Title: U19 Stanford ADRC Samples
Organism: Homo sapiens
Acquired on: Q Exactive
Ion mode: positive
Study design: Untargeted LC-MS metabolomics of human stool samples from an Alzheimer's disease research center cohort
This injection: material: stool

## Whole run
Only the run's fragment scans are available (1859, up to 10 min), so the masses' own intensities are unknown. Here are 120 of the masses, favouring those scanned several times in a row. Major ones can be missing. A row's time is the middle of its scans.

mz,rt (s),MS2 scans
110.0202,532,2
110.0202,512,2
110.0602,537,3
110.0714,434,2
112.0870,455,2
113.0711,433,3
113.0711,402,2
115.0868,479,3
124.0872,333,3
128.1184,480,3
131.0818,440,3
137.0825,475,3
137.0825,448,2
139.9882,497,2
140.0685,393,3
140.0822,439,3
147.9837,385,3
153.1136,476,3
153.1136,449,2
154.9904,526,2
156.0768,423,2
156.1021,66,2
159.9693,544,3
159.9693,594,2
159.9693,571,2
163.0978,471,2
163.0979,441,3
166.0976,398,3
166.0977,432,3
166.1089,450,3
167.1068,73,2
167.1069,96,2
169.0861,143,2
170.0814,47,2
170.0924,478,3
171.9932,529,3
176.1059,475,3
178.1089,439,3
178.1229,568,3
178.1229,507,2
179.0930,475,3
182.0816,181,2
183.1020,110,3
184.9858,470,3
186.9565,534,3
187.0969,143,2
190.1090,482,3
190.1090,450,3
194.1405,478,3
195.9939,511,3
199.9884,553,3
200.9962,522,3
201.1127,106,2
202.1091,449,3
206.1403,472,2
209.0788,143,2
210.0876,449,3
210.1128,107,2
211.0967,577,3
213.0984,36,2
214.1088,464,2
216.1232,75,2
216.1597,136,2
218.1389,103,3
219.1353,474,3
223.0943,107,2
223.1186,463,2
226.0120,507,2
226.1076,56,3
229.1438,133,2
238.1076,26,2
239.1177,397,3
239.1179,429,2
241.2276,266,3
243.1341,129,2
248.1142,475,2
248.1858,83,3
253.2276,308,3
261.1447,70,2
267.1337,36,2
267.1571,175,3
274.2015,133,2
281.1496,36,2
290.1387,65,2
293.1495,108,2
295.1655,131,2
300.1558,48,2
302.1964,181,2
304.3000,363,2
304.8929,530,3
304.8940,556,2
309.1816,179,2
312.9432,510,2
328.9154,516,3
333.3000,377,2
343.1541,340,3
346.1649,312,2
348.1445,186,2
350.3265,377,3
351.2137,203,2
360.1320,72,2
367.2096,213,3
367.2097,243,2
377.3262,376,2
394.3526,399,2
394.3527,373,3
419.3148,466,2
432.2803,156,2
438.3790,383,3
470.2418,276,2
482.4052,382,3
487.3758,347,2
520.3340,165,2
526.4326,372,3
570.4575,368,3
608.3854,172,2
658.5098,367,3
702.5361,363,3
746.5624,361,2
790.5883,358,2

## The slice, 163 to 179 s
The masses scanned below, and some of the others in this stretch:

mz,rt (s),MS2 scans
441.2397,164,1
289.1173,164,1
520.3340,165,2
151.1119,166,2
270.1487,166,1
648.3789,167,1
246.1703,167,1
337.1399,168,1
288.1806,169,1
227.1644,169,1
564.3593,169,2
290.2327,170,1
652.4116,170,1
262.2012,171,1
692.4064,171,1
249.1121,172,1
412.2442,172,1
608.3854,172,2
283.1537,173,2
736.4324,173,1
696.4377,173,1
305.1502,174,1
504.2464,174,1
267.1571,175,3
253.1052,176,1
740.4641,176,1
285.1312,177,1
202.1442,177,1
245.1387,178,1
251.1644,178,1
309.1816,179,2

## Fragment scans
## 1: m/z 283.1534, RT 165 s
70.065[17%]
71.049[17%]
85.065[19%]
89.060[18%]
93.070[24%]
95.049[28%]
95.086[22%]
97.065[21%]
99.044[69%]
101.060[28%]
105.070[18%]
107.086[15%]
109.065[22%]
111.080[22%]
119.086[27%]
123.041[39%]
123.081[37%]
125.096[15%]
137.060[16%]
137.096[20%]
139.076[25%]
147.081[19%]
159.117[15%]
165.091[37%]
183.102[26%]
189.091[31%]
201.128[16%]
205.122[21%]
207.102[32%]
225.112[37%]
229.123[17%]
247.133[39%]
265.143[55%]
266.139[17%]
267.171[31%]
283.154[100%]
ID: Neutral losses: H2O to 265.143, 2 H2O to 247.133, 3 H2O to 229.123, C6H10O4 to 137.096. Fragments with one fitting formula: 165.091 C10H13O2+, 159.117 C12H15+, 139.076 C8H11O2+, 137.096 C9H13O+, 137.060 C8H9O2+, 125.096 C8H13O+, 123.081 C8H11O+, 119.086 C9H11+, 111.080 C7H11O+, 109.065 C7H9O+, 107.086 C8H11+, 105.070 C8H9+, 101.060 C5H9O2+, 99.044 C5H7O2+, 97.065 C6H9O+, 95.086 C7H11+, 95.049 C6H7O+, 93.070 C7H9+, 89.060 C4H9O2+, 85.065 C5H9O+, 71.049 C4H7O+, 70.065 C4H8N+. Often a marker: 89.060 (polyethylene glycol unit), 70.065 (proline immonium); isomers are possible. Formula: undetermined. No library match.

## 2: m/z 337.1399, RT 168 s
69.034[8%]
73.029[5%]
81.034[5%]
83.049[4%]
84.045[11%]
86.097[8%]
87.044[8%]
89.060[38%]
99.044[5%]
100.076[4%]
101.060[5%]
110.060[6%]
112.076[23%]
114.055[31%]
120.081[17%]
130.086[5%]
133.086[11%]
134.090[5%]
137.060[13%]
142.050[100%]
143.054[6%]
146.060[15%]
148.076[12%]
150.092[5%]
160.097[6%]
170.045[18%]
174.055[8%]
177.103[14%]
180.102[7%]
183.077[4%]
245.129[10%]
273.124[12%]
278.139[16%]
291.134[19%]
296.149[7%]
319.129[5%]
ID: Likely formula C16H20N2O6 ([M+H]+, ion C16H21N2O6+). A better scan would help confirm this.
Peak assignments:
- 69.034 C4H5O+
- 73.029 C3H5O2+
- 81.034 C5H5O+
- 83.049 C5H7O+
- 84.045 C4H6NO+
- 86.097 C5H12N+
- 87.044 C4H7O2+
- 89.060 C4H9O2+
- 99.044 C5H7O2+
- 100.076 C5H10NO+
- 101.060 C5H9O2+
- 110.060 C6H8NO+
- 112.076 C6H10NO+
- 114.055 C5H8NO2+
- 120.081 C8H10N+
- 130.086 C6H12NO2+
- 133.086 C6H13O3+
- 137.060 C8H9O2+
- 142.050 C6H8NO3+
- 146.060 C9H8NO+
- 148.076 C9H10NO+
- 150.092 C9H12NO+
- 160.097 C7H14NO3+
- 170.045 C7H8NO4+
- 174.055 C10H8NO2+
- 177.103 C10H13N2O+
- 180.102 C10H14NO2+
- 183.077 C8H11N2O3+
- 245.129 C14H17N2O2+ loss of C2H4O4
- 273.124 C15H17N2O3+ loss of CH2O2 + H2O
- 278.139 C15H20NO4+ loss of CHNO2
- 291.134 C15H19N2O4+ loss of CH2O2
- 319.129 C16H19N2O5+ loss of H2O

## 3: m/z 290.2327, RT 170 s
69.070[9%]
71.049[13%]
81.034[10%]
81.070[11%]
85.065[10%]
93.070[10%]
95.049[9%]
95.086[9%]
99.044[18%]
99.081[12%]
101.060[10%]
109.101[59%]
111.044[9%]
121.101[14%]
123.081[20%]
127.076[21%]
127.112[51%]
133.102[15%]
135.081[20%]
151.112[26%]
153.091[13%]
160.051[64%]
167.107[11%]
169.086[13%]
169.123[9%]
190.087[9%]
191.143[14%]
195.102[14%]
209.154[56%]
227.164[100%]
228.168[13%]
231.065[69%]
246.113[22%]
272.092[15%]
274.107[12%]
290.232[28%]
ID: Likely formula C15H28O4 ([M+NH4]+, ion C15H32NO4+).
Peak assignments:
- 69.070 C5H9+
- 71.049 C4H7O+
- 81.034 C5H5O+
- 81.070 C6H9+
- 85.065 C5H9O+
- 93.070 C7H9+
- 95.049 C6H7O+
- 95.086 C7H11+
- 99.044 C5H7O2+
- 99.081 C6H11O+
- 101.060 C5H9O2+
- 109.101 C8H13+
- 111.044 C6H7O2+
- 121.101 C9H13+
- 123.081 C8H11O+
- 127.076 C7H11O2+
- 127.112 C8H15O+
- 133.102 C10H13+
- 135.081 C9H11O+
- 151.112 C10H15O+
- 153.091 C9H13O2+
- 191.143 C13H19O+
- 209.154 C13H21O2+
- 227.164 C13H23O3+
- 290.232 precursor

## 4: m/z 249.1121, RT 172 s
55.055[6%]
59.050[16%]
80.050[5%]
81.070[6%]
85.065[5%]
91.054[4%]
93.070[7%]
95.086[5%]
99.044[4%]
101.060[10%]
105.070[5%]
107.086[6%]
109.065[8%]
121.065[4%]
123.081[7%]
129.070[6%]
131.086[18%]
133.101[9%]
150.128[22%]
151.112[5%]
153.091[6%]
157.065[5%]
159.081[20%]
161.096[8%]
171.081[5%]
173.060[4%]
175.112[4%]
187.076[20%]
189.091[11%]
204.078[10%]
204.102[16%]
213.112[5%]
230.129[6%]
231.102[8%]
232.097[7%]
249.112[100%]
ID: Composition C14H17O4+; not identified further.
Peak assignments:
- 55.055 C4H7+
- 59.050 C3H7O+
- 81.070 C6H9+
- 85.065 C5H9O+
- 91.054 C7H7+
- 93.070 C7H9+
- 95.086 C7H11+
- 99.044 C5H7O2+
- 101.060 C5H9O2+
- 105.070 C8H9+
- 107.086 C8H11+
- 109.065 C7H9O+
- 121.065 C8H9O+
- 123.081 C8H11O+
- 129.070 C10H9+
- 131.086 C10H11+
- 133.101 C10H13+
- 151.112 C10H15O+ loss of C4H2O3
- 153.091 C9H13O2+ loss of C5H4O2
- 157.065 C11H9O+ loss of C3H8O3
- 159.081 C11H11O+ loss of C3H6O3
- 161.096 C11H13O+ loss of C3H4O3
- 171.081 C12H11O+ loss of C2H6O3
- 173.060 C11H9O2+ loss of C3H8O2
- 175.112 C12H15O+ loss of C2H2O3
- 187.076 C12H11O2+ loss of C2H6O2
- 189.091 C12H13O2+ loss of C2H4O2
- 204.078 C12H12O3+•
- 231.102 C14H15O3+ loss of H2O
- 249.112 precursor

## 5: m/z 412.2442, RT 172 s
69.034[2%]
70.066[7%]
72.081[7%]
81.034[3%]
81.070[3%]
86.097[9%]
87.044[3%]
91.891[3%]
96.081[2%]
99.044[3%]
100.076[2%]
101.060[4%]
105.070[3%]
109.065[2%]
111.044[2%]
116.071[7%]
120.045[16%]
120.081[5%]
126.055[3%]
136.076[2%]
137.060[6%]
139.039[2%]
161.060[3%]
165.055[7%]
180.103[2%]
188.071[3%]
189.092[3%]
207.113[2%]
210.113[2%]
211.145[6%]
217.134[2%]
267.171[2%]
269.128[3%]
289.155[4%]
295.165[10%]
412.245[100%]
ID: Fragments with one fitting formula: 139.039 C7H7O3+, 137.060 C8H9O2+, 136.076 C8H10NO+, 126.055 C6H8NO2+, 120.081 C8H10N+, 116.071 C5H10NO2+, 111.044 C6H7O2+, 109.065 C7H9O+, 105.070 C8H9+, 101.060 C5H9O2+, 100.076 C5H10NO+, 99.044 C5H7O2+, 96.081 C6H10N+, 87.044 C4H7O2+, 86.097 C5H12N+, 81.070 C6H9+, 81.034 C5H5O+, 72.081 C4H10N+, 70.066 C4H8N+, 69.034 C4H5O+. Often a marker: 120.081 (phenylalanine immonium), 86.097 (leucine or isoleucine immonium), 70.066 (proline immonium); isomers are possible. Formula: undetermined. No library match.

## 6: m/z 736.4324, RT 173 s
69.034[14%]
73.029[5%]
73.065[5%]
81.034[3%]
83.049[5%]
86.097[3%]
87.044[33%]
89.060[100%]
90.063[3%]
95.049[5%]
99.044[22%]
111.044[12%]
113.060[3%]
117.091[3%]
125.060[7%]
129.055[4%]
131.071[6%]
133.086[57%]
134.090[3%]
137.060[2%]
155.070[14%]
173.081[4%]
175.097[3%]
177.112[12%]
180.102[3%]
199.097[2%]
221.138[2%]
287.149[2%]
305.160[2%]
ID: Likely formula C32H62O17 ([M+NH4]+, ion C32H66NO17+).
Possible structures for C32H62O17 [M+NH4]+ (probability):
- OCCOCCOCCOCCOCCOCCOCCOC1COC2C(OCCOCCOCCOCCOCCOCCO)COC12 (in silico): 12%
- none of these: 88%
Peak assignments:
- 69.034 C4H5O+
- 73.029 C3H5O2+
- 73.065 C4H9O+
- 83.049 C5H7O+
- 87.044 C4H7O2+
- 89.060 C4H9O2+
- 95.049 C6H7O+
- 99.044 C5H7O2+
- 111.044 C6H7O2+
- 125.060 C7H9O2+
- 131.071 C6H11O3+
- 133.086 C6H13O3+
- 155.070 C8H11O3+
- 173.081 C8H13O4+
- 177.112 C8H17O4+

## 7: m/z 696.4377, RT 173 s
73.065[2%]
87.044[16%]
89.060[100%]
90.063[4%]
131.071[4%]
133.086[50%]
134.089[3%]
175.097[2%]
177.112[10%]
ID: [M+NH4]+ of C30H62O16, probably HO-PEG15-OH, OCCOCCOCCOCCOCCOCCOCCOCCOCCOCCOCCOCCOCCOCCOCCO. Class: Organooxygen compounds.
Possible structures for C30H62O16 [M+NH4]+ (probability):
- HO-PEG15-OH, OCCOCCOCCOCCOCCOCCOCCOCCOCCOCCOCCOCCOCCOCCOCCO: 89%
- none of these: 11%
Peak assignments:
- 87.044 C4H7O2+
- 89.060 C4H9O2+ (*CCOCCO)
- 133.086 C6H13O3+ (*CCOCCOCCO)
- 177.112 C8H17O4+ (*CCOCCOCCOCCO)

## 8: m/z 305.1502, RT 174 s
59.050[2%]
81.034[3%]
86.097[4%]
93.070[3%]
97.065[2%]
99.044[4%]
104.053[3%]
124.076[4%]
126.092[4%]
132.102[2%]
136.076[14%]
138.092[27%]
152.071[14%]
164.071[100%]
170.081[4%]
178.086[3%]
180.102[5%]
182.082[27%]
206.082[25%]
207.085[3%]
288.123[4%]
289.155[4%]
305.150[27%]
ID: Composition C16H21N2O4+; not identified further.
Peak assignments:
- 86.097 C5H12N+
- 124.076 C7H10NO+
- 136.076 C8H10NO+
- 138.092 C8H12NO+
- 152.071 C8H10NO2+
- 164.071 C9H10NO2+
- 180.102 C10H14NO2+
- 182.082 C9H12NO3+
- 206.082 C11H12NO3+ loss of C5H9NO
- 305.150 precursor

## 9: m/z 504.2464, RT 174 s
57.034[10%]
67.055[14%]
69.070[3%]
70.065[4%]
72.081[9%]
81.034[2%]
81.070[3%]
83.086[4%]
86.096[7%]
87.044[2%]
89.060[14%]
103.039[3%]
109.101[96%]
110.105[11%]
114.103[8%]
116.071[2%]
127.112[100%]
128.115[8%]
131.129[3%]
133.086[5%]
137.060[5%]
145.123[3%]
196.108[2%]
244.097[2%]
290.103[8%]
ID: Fragments with one fitting formula: 127.112 C8H15O+, 114.103 C5H12N3+, 109.101 C8H13+, 89.060 C4H9O2+, 86.096 C5H12N+, 72.081 C4H10N+, 67.055 C5H7+, 57.034 C3H5O+. Formula: undetermined. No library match.

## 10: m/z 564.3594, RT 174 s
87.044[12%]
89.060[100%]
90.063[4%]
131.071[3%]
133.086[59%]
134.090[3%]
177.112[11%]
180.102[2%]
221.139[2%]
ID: [M+NH4]+ of C24H50O13. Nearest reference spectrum dodecaethylene glycol, OCCOCCOCCOCCOCCOCCOCCOCCOCCOCCOCCOCCO; the fit is partial, so an isomer is as likely. (Organooxygen compounds).
Peak assignments:
- 87.044 C4H7O2+
- 89.060 C4H9O2+
- 131.071 C6H11O3+
- 133.086 C6H13O3+
- 177.112 C8H17O4+
- 221.139 C10H21O5+

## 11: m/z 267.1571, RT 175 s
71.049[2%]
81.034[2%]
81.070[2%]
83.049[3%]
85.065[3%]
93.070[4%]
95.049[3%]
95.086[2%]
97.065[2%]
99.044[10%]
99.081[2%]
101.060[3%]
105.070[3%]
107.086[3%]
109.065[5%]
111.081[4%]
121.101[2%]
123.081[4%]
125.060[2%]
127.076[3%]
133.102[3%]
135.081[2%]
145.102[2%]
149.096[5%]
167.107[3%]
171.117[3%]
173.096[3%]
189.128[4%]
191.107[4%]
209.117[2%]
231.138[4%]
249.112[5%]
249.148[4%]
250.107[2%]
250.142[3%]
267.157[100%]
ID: Likely formula C13H24O4 ([M+Na]+, ion C13H24NaO4+). This ion alone may not settle the call.
Peak assignments:
- 71.049 C4H7O+
- 81.034 C5H5O+
- 81.070 C6H9+
- 83.049 C5H7O+
- 85.065 C5H9O+
- 93.070 C7H9+
- 95.049 C6H7O+
- 95.086 C7H11+
- 97.065 C6H9O+
- 99.044 C5H7O2+
- 99.081 C6H11O+
- 101.060 C5H9O2+
- 105.070 C8H9+
- 107.086 C8H11+
- 109.065 C7H9O+
- 111.081 C7H11O+
- 121.101 C9H13+
- 123.081 C8H11O+
- 125.060 C7H9O2+
- 127.076 C7H11O2+
- 133.102 C10H13+
- 135.081 C9H11O+
- 145.102 C11H13+
- 149.096 C10H13O+
- 167.107 C10H15O2+
- 171.117 C13H15+
- 189.128 C13H17O+
- 267.157 precursor

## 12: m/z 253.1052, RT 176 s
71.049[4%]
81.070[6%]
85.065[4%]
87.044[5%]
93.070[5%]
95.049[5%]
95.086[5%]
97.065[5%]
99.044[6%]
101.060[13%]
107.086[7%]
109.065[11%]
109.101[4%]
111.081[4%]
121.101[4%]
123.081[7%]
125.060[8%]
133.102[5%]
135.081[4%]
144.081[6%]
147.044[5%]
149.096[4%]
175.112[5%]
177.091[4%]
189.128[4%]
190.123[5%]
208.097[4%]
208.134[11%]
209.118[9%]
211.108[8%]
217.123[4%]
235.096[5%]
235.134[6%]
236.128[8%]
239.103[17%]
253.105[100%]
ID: Ion formula probably C11H18NaO5+. This spectrum alone may not be enough to confirm it.
Peak assignments:
- 71.049 C4H7O+
- 81.070 C6H9+
- 85.065 C5H9O+
- 87.044 C4H7O2+
- 93.070 C7H9+
- 95.049 C6H7O+
- 95.086 C7H11+
- 97.065 C6H9O+
- 99.044 C5H7O2+
- 101.060 C5H9O2+
- 107.086 C8H11+
- 109.065 C7H9O+
- 109.101 C8H13+
- 111.081 C7H11O+
- 121.101 C9H13+
- 123.081 C8H11O+
- 125.060 C7H9O2+
- 133.102 C10H13+
- 135.081 C9H11O+
- 147.044 C9H7O2+
- 149.096 C10H13O+
- 177.091 C11H13O2+
- 253.105 precursor

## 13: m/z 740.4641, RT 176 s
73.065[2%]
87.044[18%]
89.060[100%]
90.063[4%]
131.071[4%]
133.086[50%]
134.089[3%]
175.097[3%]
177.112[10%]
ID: [M+NH4]+ of C32H66O17, probably HO-PEG16-OH, OCCOCCOCCOCCOCCOCCOCCOCCOCCOCCOCCOCCOCCOCCOCCOCCO. Class: Organooxygen compounds.
Possible structures for C32H66O17 [M+NH4]+ (probability):
- HO-PEG16-OH, OCCOCCOCCOCCOCCOCCOCCOCCOCCOCCOCCOCCOCCOCCOCCOCCO: 84%
- none of these: 16%
Peak assignments:
- 87.044 C4H7O2+
- 89.060 C4H9O2+ (*CCOCCO)
- 131.071 C6H11O3+
- 133.086 C6H13O3+ (*CCOCCOCCO)
- 177.112 C8H17O4+ (*CCOCCOCCOCCO)

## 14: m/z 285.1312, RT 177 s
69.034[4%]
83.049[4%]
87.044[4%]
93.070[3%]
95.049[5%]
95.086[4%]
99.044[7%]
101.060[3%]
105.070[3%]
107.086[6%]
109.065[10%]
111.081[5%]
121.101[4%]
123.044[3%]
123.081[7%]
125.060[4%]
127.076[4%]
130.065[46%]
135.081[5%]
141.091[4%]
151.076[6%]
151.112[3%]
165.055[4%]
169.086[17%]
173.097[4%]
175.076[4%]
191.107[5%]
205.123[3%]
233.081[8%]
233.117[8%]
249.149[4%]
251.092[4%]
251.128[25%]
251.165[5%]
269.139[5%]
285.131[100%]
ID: Composition C12H22NaO6+; not identified further. This ion alone may not settle the call.

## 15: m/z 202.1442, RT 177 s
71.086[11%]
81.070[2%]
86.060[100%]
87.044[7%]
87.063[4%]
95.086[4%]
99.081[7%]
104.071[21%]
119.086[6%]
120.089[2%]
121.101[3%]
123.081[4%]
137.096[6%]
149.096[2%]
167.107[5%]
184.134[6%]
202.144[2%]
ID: [M+H]+ of C10H19NO3; a weak lead is GABA-C6:0, CCCCCC(=O)NCCCC(=O)O or something close to it. The candidate was generated in silico. Class: Carboxylic acids and derivatives.
Peak assignments:
- 71.086 C5H11+
- 86.060 C4H8NO+
- 87.044 C4H7O2+
- 95.086 C7H11+
- 99.081 C6H11O+
- 104.071 C4H10NO2+ loss of C6H10O
- 119.086 C9H11+
- 123.081 C8H11O+
- 137.096 C9H13O+
- 167.107 C10H15O2+ loss of H2O + NH3
- 184.134 C10H18NO2+ loss of H2O
- 202.144 precursor

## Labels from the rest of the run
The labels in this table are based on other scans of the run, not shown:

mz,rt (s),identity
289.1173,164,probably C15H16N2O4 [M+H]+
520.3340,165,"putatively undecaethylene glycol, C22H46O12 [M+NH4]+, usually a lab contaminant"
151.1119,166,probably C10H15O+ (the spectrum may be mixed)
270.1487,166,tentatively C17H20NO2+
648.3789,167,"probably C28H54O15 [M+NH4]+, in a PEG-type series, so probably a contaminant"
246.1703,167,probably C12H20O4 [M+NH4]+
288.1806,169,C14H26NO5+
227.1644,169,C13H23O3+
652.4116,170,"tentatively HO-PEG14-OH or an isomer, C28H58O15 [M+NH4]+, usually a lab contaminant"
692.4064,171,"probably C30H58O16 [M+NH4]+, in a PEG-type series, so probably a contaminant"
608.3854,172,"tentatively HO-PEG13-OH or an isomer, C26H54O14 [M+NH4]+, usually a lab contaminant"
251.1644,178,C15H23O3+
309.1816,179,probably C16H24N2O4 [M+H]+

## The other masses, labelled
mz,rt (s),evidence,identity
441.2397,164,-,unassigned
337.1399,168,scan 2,probably C16H20N2O6 [M+H]+
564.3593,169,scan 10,"tentatively dodecaethylene glycol or an isomer, C24H50O13 [M+NH4]+, usually a lab contaminant"
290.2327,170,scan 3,probably C15H28O4 [M+NH4]+
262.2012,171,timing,probably [M+NH4]+ of the molecule that gives 267.1571 (C13H24O4)
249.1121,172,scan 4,C14H17O4+
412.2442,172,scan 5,unassigned
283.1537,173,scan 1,unassigned
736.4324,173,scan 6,"probably C32H62O17 [M+NH4]+, in a PEG-type series, so probably a contaminant"
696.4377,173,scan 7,"likely HO-PEG15-OH, C30H62O16 [M+NH4]+, usually a lab contaminant"
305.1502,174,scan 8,C16H21N2O4+
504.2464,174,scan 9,unassigned
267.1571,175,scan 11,probably C13H24O4 [M+Na]+
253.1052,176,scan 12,tentatively C11H18NaO5+
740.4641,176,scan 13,"likely HO-PEG16-OH, C32H66O17 [M+NH4]+, usually a lab contaminant"
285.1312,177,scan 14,probably C12H22NaO6+
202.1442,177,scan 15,"tentatively GABA-C6:0 or an isomer, C10H19NO3 [M+H]+"
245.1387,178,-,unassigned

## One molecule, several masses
- At 175 s, 2 masses probably come from one molecule, C13H24O4: 267.1571 [M+Na]+ and 262.2012 [M+NH4]+.